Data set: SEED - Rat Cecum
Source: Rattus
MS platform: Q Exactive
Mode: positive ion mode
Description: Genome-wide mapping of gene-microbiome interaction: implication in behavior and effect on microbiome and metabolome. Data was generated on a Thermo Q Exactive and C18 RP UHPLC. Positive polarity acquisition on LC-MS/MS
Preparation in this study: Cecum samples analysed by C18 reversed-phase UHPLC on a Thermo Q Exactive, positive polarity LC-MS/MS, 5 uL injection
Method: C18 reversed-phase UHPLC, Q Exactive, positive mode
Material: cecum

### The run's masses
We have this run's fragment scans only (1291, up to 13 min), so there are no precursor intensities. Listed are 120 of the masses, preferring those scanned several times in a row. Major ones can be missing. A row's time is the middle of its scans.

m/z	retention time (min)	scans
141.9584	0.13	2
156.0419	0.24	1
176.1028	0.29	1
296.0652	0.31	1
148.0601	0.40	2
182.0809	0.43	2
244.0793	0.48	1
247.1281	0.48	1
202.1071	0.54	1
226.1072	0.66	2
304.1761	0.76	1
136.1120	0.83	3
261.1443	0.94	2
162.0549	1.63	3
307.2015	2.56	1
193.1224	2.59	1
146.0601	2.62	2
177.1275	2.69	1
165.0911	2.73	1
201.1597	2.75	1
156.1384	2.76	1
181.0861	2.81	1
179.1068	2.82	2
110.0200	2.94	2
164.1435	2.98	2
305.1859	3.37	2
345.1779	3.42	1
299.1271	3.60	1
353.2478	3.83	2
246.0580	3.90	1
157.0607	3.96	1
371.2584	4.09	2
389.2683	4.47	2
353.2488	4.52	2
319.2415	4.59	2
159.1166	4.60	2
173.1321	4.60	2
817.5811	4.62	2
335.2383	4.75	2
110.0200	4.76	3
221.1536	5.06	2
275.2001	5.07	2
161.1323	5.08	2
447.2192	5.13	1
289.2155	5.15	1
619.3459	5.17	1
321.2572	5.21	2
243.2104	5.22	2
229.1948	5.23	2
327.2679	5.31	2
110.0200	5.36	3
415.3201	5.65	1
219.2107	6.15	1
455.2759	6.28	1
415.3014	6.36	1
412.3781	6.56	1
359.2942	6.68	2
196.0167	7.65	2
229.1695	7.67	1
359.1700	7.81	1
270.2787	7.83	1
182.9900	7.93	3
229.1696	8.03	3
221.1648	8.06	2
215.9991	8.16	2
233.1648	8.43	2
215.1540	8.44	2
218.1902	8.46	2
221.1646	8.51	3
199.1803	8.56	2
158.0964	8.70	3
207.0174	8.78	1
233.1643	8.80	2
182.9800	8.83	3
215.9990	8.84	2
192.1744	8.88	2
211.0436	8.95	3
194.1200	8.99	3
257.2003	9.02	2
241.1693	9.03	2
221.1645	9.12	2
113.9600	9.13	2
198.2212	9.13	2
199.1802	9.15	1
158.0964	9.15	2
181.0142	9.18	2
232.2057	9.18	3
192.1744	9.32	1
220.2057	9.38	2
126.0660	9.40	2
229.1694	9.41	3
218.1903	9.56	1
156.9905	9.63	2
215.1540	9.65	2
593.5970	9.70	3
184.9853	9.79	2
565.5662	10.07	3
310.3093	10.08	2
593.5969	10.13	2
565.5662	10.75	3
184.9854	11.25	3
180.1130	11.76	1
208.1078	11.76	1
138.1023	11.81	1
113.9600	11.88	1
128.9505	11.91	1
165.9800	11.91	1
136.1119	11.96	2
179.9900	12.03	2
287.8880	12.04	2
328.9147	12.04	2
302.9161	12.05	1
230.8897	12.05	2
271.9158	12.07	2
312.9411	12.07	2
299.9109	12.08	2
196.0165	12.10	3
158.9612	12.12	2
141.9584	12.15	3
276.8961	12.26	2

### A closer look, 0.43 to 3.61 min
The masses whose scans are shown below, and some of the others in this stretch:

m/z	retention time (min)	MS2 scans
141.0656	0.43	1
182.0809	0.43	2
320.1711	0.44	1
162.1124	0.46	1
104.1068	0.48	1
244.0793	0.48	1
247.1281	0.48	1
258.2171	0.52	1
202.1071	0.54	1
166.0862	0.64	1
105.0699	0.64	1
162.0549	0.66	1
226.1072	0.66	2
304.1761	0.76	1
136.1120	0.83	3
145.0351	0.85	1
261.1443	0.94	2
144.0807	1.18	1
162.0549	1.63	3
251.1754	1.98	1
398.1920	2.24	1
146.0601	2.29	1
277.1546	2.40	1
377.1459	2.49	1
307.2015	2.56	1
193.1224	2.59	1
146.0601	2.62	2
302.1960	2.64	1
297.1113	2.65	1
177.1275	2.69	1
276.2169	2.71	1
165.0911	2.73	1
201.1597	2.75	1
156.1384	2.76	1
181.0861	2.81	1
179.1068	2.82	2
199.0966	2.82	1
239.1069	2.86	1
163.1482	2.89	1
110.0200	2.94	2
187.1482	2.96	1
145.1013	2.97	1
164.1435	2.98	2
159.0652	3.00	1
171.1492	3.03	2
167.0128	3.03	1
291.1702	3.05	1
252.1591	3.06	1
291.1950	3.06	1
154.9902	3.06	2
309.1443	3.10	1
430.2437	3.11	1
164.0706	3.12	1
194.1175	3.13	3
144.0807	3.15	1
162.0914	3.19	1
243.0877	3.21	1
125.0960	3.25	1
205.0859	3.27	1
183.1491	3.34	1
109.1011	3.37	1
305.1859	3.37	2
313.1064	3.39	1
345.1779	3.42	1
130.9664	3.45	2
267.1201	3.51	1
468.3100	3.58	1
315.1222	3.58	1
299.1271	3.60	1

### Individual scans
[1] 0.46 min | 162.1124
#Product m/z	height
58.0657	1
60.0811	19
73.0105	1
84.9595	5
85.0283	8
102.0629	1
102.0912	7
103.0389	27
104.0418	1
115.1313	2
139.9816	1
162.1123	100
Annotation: [M+H]+, C7H15NO3, C[N+](C)(C)CC(O)CC(=O)[O-], Carnitine [level 2].
Assigned peaks: 58.0657: C3H8N+ dimethyliminium | 60.0811: C3H10N+ protonated trimethylamine | 85.0283: C4H5O2+ acylcarnitine marker | 102.0912: C5H12NO+ (C2H4O2 lost) | 103.0389: C4H7O3+ (C3H9N lost) | 162.1123: precursor

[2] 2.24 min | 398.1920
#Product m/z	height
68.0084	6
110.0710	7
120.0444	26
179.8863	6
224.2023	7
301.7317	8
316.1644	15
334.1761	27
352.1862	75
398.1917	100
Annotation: Level 4: C18H27N3O7 | [M+H]+.
Assigned peaks: 110.0710: C5H8N3+ | 120.0444: C7H6NO+ | 316.1644: C17H22N3O3+ | 334.1761: C17H24N3O4+ (CH2O2 + H2O lost) | 352.1862: C17H26N3O5+ (CH2O2 lost) | 398.1917: precursor

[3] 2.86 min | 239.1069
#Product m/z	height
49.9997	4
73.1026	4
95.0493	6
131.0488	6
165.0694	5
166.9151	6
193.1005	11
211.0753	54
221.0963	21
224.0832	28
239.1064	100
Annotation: Composition C16H15O2+; not identified further.
Assigned peaks: 95.0493: C6H7O+ | 131.0488: C9H7O+ | 165.0694: C13H9+ (C3H6O2 lost) | 193.1005: C15H13+ (CH2O2 lost) | 211.0753: C14H11O2+ (C2H4 lost) | 221.0963: C16H13O+ (H2O lost) | 224.0832: C15H12O2+• | 239.1064: precursor

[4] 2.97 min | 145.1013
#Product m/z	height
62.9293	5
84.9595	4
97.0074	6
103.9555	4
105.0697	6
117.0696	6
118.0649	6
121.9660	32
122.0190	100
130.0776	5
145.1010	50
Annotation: Composition C11H13+; not identified further. May be an in-source fragment. Much of the strong signal is not assigned to this ion.

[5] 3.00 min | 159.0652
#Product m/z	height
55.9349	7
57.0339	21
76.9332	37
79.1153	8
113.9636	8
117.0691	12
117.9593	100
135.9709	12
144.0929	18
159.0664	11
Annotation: Ion formula probably C7H11O4+. This scan alone may not settle the call.

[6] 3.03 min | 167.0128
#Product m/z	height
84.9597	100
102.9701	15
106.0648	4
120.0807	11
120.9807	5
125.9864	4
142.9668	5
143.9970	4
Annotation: Reads as calcium adduct ion (CaC5H7N2O2+).

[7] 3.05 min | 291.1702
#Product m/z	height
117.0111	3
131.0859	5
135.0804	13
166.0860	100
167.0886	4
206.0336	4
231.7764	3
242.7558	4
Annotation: C16H23N2O3+; most likely C16H22N2O3 as [M+H]+. No structure assigned. This scan alone may not settle the call.
Assigned peaks: 131.0859: C10H11+ | 135.0804: C9H11O+ | 166.0860: C9H12NO2+

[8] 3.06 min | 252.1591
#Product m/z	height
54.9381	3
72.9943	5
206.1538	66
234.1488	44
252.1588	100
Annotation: C14H22NO3+; most likely C14H21NO3 as [M+H]+. No structure assigned.
Assigned peaks: 206.1538: C13H20NO+ (CH2O2 lost) | 234.1488: C14H20NO2+ (H2O lost) | 252.1588: precursor

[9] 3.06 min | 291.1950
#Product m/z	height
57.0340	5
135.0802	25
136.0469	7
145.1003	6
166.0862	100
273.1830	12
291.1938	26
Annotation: Ion formula probably C18H27O3+. Much of the strong signal is not assigned to this ion.

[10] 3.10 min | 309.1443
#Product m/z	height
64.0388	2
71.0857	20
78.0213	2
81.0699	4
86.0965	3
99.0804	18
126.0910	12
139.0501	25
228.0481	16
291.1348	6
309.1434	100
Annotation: C15H21N2O5+; most likely C15H20N2O5 as [M+H]+. No structure assigned. This scan alone may not settle the call.
Assigned peaks: 64.0388: CH6NO2+ | 71.0857: C5H11+ | 81.0699: C6H9+ | 86.0965: C5H12N+ | 99.0804: C6H11O+ | 126.0910: C7H12NO+ | 139.0501: C6H7N2O2+ | 291.1348: C15H19N2O4+ (H2O lost) | 309.1434: precursor

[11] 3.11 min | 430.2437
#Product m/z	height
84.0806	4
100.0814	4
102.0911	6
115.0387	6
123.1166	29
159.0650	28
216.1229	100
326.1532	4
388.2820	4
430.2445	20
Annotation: Likely COC(=O)CCC(=O)OCCN1C(C)(C)CC(OC(=O)CCC(=O)OC)CC1(C)C (C21H35NO8, [M+H]+). Likely class: Carboxylic acids and derivatives.
Assigned peaks: 84.0806: C5H10N+ tetrahydropyridinium (piperidine type) | 102.0911: C5H12NO+ | 115.0387: C5H7O3+ | 123.1166: C9H15+ | 159.0650: C7H11O4+ | 216.1229: C10H18NO4+ | 430.2445: precursor
Chance of each structure for C21H35NO8 [M+H]+: 76% COC(=O)CCC(=O)OCCN1C(C)(C)CC(OC(=O)CCC(=O)OC)CC1(C)C | 24% none of these

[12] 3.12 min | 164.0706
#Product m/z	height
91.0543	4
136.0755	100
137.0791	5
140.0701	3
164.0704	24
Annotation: Composition C9H10NO2+; not identified further. This scan alone may not settle the call.
Assigned peaks: 136.0755: C8H10NO+ (CO lost) | 164.0704: precursor

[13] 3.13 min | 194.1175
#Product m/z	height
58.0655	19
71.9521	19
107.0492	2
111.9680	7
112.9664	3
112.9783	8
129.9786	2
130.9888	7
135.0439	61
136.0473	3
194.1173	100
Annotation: C11H16NO2+; most likely C11H16NO2 as [M]+. No structure assigned.
Assigned peaks: 58.0655: C3H8N+ | 135.0439: C8H7O2+ (C3H9N lost) | 194.1173: precursor
Chance of each structure for C11H16NO2 [M]+: 48% (4-carboxyphenyl)methyl-trimethylazanium, C[N+](C)(C)Cc1ccc(C(=O)O)cc1 | 3% (3-carboxyphenyl)methyl-trimethylazanium, C[N+](C)(C)Cc1cccc(C(=O)O)c1 | 49% none of these

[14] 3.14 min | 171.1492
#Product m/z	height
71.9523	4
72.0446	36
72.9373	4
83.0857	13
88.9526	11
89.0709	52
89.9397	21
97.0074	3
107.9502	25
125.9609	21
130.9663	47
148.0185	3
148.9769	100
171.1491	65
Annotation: Ion formula probably C9H19N2O+. Much of the strong signal is not assigned to this ion.

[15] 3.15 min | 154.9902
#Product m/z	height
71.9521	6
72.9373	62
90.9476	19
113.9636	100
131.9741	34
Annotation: Reads as inorganic or metal-containing ion.

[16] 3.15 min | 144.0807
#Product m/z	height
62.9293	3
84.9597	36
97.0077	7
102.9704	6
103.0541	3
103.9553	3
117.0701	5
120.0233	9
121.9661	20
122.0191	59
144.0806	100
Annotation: Composition C10H10N+; not identified further. Another ion of the same compound would help confirm this. Much of the strong signal is not assigned to this ion.

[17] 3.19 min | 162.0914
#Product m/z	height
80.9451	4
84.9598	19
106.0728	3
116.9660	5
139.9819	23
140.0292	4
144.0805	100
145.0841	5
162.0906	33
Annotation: Likely Indole-3-ethanol, OCCc1c[nH]c2ccccc12 (C10H11NO, [M+H]+). Likely class: Indoles and derivatives.
Assigned peaks: 144.0805: C10H10N+ (H2O lost) | 162.0906: precursor
Chance of each structure for C10H11NO [M+H]+: 73% Indole-3-ethanol, OCCc1c[nH]c2ccccc12 | 27% none of these

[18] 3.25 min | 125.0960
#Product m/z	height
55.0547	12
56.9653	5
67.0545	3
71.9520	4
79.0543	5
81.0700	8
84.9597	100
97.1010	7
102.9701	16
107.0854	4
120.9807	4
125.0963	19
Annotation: C8H13O+; most likely C8H12O as [M+H]+. No structure assigned. Much of the strong signal is not assigned to this ion.

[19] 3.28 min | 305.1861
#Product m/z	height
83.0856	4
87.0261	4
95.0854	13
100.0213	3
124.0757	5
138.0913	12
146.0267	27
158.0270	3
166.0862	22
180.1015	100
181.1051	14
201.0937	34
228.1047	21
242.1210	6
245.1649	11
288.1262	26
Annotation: Composition C17H25N2O3+; not identified further. This scan alone may not settle the call.
Assigned peaks: 83.0856: C6H11+ | 95.0854: C7H11+ | 124.0757: C7H10NO+ | 138.0913: C8H12NO+ | 166.0862: C9H12NO2+ | 180.1015: C10H14NO2+ | 245.1649: C15H21N2O+ (C2H4O2 lost)

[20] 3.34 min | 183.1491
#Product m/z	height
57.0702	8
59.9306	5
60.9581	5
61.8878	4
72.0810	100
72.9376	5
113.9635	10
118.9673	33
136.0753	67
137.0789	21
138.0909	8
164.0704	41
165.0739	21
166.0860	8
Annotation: Composition C10H19N2O+; not identified further. Much of the strong signal is not assigned to this ion.

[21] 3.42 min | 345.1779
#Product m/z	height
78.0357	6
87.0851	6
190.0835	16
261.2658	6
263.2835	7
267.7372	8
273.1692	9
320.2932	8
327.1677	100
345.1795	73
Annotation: Ion formula probably C17H26N2NaO4+. Another ion of the same compound would help confirm this.
Assigned peaks: 190.0835: C9H13NNaO2+ | 327.1677: C17H24N2NaO3+ (H2O lost) | 345.1795: precursor

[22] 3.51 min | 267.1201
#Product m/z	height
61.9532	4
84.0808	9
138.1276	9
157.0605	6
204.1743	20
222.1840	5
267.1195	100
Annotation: Small ions: 84.0808 C5H10N+. Often a marker: 84.0808 (lysine or pipecolate immonium); isomers are possible.

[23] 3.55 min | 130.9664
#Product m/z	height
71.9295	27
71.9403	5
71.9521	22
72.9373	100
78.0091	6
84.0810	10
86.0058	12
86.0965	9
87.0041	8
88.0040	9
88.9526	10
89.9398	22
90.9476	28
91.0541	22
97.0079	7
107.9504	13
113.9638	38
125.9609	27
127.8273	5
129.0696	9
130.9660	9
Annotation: Reads as inorganic or metal-containing ion.

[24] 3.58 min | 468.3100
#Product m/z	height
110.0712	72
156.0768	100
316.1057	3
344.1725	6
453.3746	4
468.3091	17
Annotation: Small ions: 156.0768 C6H10N3O2+, 110.0712 C5H8N3+. Often a marker: 110.0712 (histidine immonium); isomers are possible.

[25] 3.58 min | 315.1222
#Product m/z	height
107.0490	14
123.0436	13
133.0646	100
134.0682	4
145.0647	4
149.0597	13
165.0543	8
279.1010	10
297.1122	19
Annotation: C18H19O5+; most likely C18H18O5 as [M+H]+. No structure assigned.
Assigned peaks: 107.0490: C7H7O+ | 123.0436: C7H7O2+ | 133.0646: C9H9O+ | 149.0597: C9H9O2+ | 165.0543: C9H9O3+ | 279.1010: C18H15O3+ (2 H2O lost) | 297.1122: C18H17O4+ (H2O lost)
Chance of each structure for C18H18O5 [M+H]+: 26% 5-Hydroxyenterolactone, O=C1OCC(Cc2cccc(O)c2)C1Cc1cc(O)cc(O)c1 | 10% 4'-Hydroxyenterolactone, O=C1OCC(Cc2ccc(O)c(O)c2)C1Cc1cccc(O)c1 | 8% 4-Hydroxyenterolactone, O=C1OCC(Cc2cccc(O)c2)C1Cc1ccc(O)c(O)c1 | 4% 6'-Hydroxyenterolactone, O=C1OCC(Cc2cc(O)ccc2O)C1Cc1cccc(O)c1 | 4% 6-Hydroxyenterolactone, O=C1OCC(Cc2cccc(O)c2)C1Cc1cc(O)ccc1O | 48% none of these

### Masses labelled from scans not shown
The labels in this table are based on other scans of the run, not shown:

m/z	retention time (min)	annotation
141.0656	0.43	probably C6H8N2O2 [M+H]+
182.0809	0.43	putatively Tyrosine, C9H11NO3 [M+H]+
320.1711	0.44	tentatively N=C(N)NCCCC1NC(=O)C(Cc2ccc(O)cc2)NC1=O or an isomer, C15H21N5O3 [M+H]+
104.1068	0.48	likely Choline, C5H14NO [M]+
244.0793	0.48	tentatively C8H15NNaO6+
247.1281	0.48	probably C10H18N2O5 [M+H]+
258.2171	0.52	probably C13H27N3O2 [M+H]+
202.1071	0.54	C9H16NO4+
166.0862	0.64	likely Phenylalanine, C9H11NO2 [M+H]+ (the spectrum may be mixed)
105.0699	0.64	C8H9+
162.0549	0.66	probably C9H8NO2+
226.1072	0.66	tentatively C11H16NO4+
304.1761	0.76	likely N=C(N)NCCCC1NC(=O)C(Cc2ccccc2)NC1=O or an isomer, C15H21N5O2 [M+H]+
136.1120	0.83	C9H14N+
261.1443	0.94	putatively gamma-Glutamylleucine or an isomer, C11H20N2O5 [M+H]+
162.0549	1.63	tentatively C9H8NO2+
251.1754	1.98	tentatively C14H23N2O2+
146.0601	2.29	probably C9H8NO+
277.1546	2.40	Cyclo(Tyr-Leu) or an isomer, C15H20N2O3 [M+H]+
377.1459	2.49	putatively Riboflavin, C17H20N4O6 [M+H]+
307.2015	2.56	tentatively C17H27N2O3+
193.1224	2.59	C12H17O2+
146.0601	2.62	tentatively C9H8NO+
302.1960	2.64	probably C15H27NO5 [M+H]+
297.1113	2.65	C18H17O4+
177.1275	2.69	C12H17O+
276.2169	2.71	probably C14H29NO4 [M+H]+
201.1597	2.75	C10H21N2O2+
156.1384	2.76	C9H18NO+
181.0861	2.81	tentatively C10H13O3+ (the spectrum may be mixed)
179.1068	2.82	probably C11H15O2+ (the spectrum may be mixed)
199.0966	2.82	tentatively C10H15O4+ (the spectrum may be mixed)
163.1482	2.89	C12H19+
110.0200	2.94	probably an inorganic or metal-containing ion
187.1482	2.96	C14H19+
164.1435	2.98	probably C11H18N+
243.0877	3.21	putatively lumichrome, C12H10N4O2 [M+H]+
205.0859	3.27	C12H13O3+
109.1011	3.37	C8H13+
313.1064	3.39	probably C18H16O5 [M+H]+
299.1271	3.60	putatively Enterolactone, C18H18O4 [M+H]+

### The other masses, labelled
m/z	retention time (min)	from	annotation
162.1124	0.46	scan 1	putatively Carnitine, C7H15NO3 [M+H]+
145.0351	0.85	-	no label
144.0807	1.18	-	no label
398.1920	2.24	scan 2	probably C18H27N3O7 [M+H]+
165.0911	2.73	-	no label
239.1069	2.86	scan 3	C16H15O2+
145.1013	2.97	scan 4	probably C11H13+ (the spectrum may be mixed)
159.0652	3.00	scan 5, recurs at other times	tentatively C7H11O4+ (perhaps background, or a peak's tail)
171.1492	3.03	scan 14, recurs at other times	tentatively C9H19N2O+ (the spectrum may be mixed) (perhaps background, or a peak's tail)
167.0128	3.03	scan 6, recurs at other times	probably a calcium adduct ion (perhaps background, or a peak's tail)
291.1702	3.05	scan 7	probably C16H22N2O3 [M+H]+
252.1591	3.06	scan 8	probably C14H21NO3 [M+H]+
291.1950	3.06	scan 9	tentatively C18H27O3+ (the spectrum may be mixed)
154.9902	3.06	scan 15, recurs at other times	probably an inorganic or metal-containing ion (perhaps background, or a peak's tail)
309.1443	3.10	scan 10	probably C15H20N2O5 [M+H]+
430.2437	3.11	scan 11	likely COC(=O)CCC(=O)OCCN1C(C)(C)CC(OC(=O)CCC(=O)OC)CC1(C)C, C21H35NO8 [M+H]+, usually a lab contaminant
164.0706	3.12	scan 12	probably C9H10NO2+
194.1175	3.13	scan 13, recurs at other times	probably C11H16NO2 [M]+ (perhaps background, or a peak's tail)
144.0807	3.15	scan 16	probably C10H10N+ (the spectrum may be mixed)
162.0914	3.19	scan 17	likely Indole-3-ethanol, C10H11NO [M+H]+
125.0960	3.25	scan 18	probably C8H12O [M+H]+ (the spectrum may be mixed)
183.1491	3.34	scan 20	probably C10H19N2O+ (the spectrum may be mixed)
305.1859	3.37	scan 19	probably C17H25N2O3+
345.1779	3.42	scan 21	tentatively C17H26N2NaO4+
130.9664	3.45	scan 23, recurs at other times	probably an inorganic or metal-containing ion (perhaps background, or a peak's tail)
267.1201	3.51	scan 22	no label
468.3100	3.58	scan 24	no label
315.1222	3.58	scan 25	probably C18H18O5 [M+H]+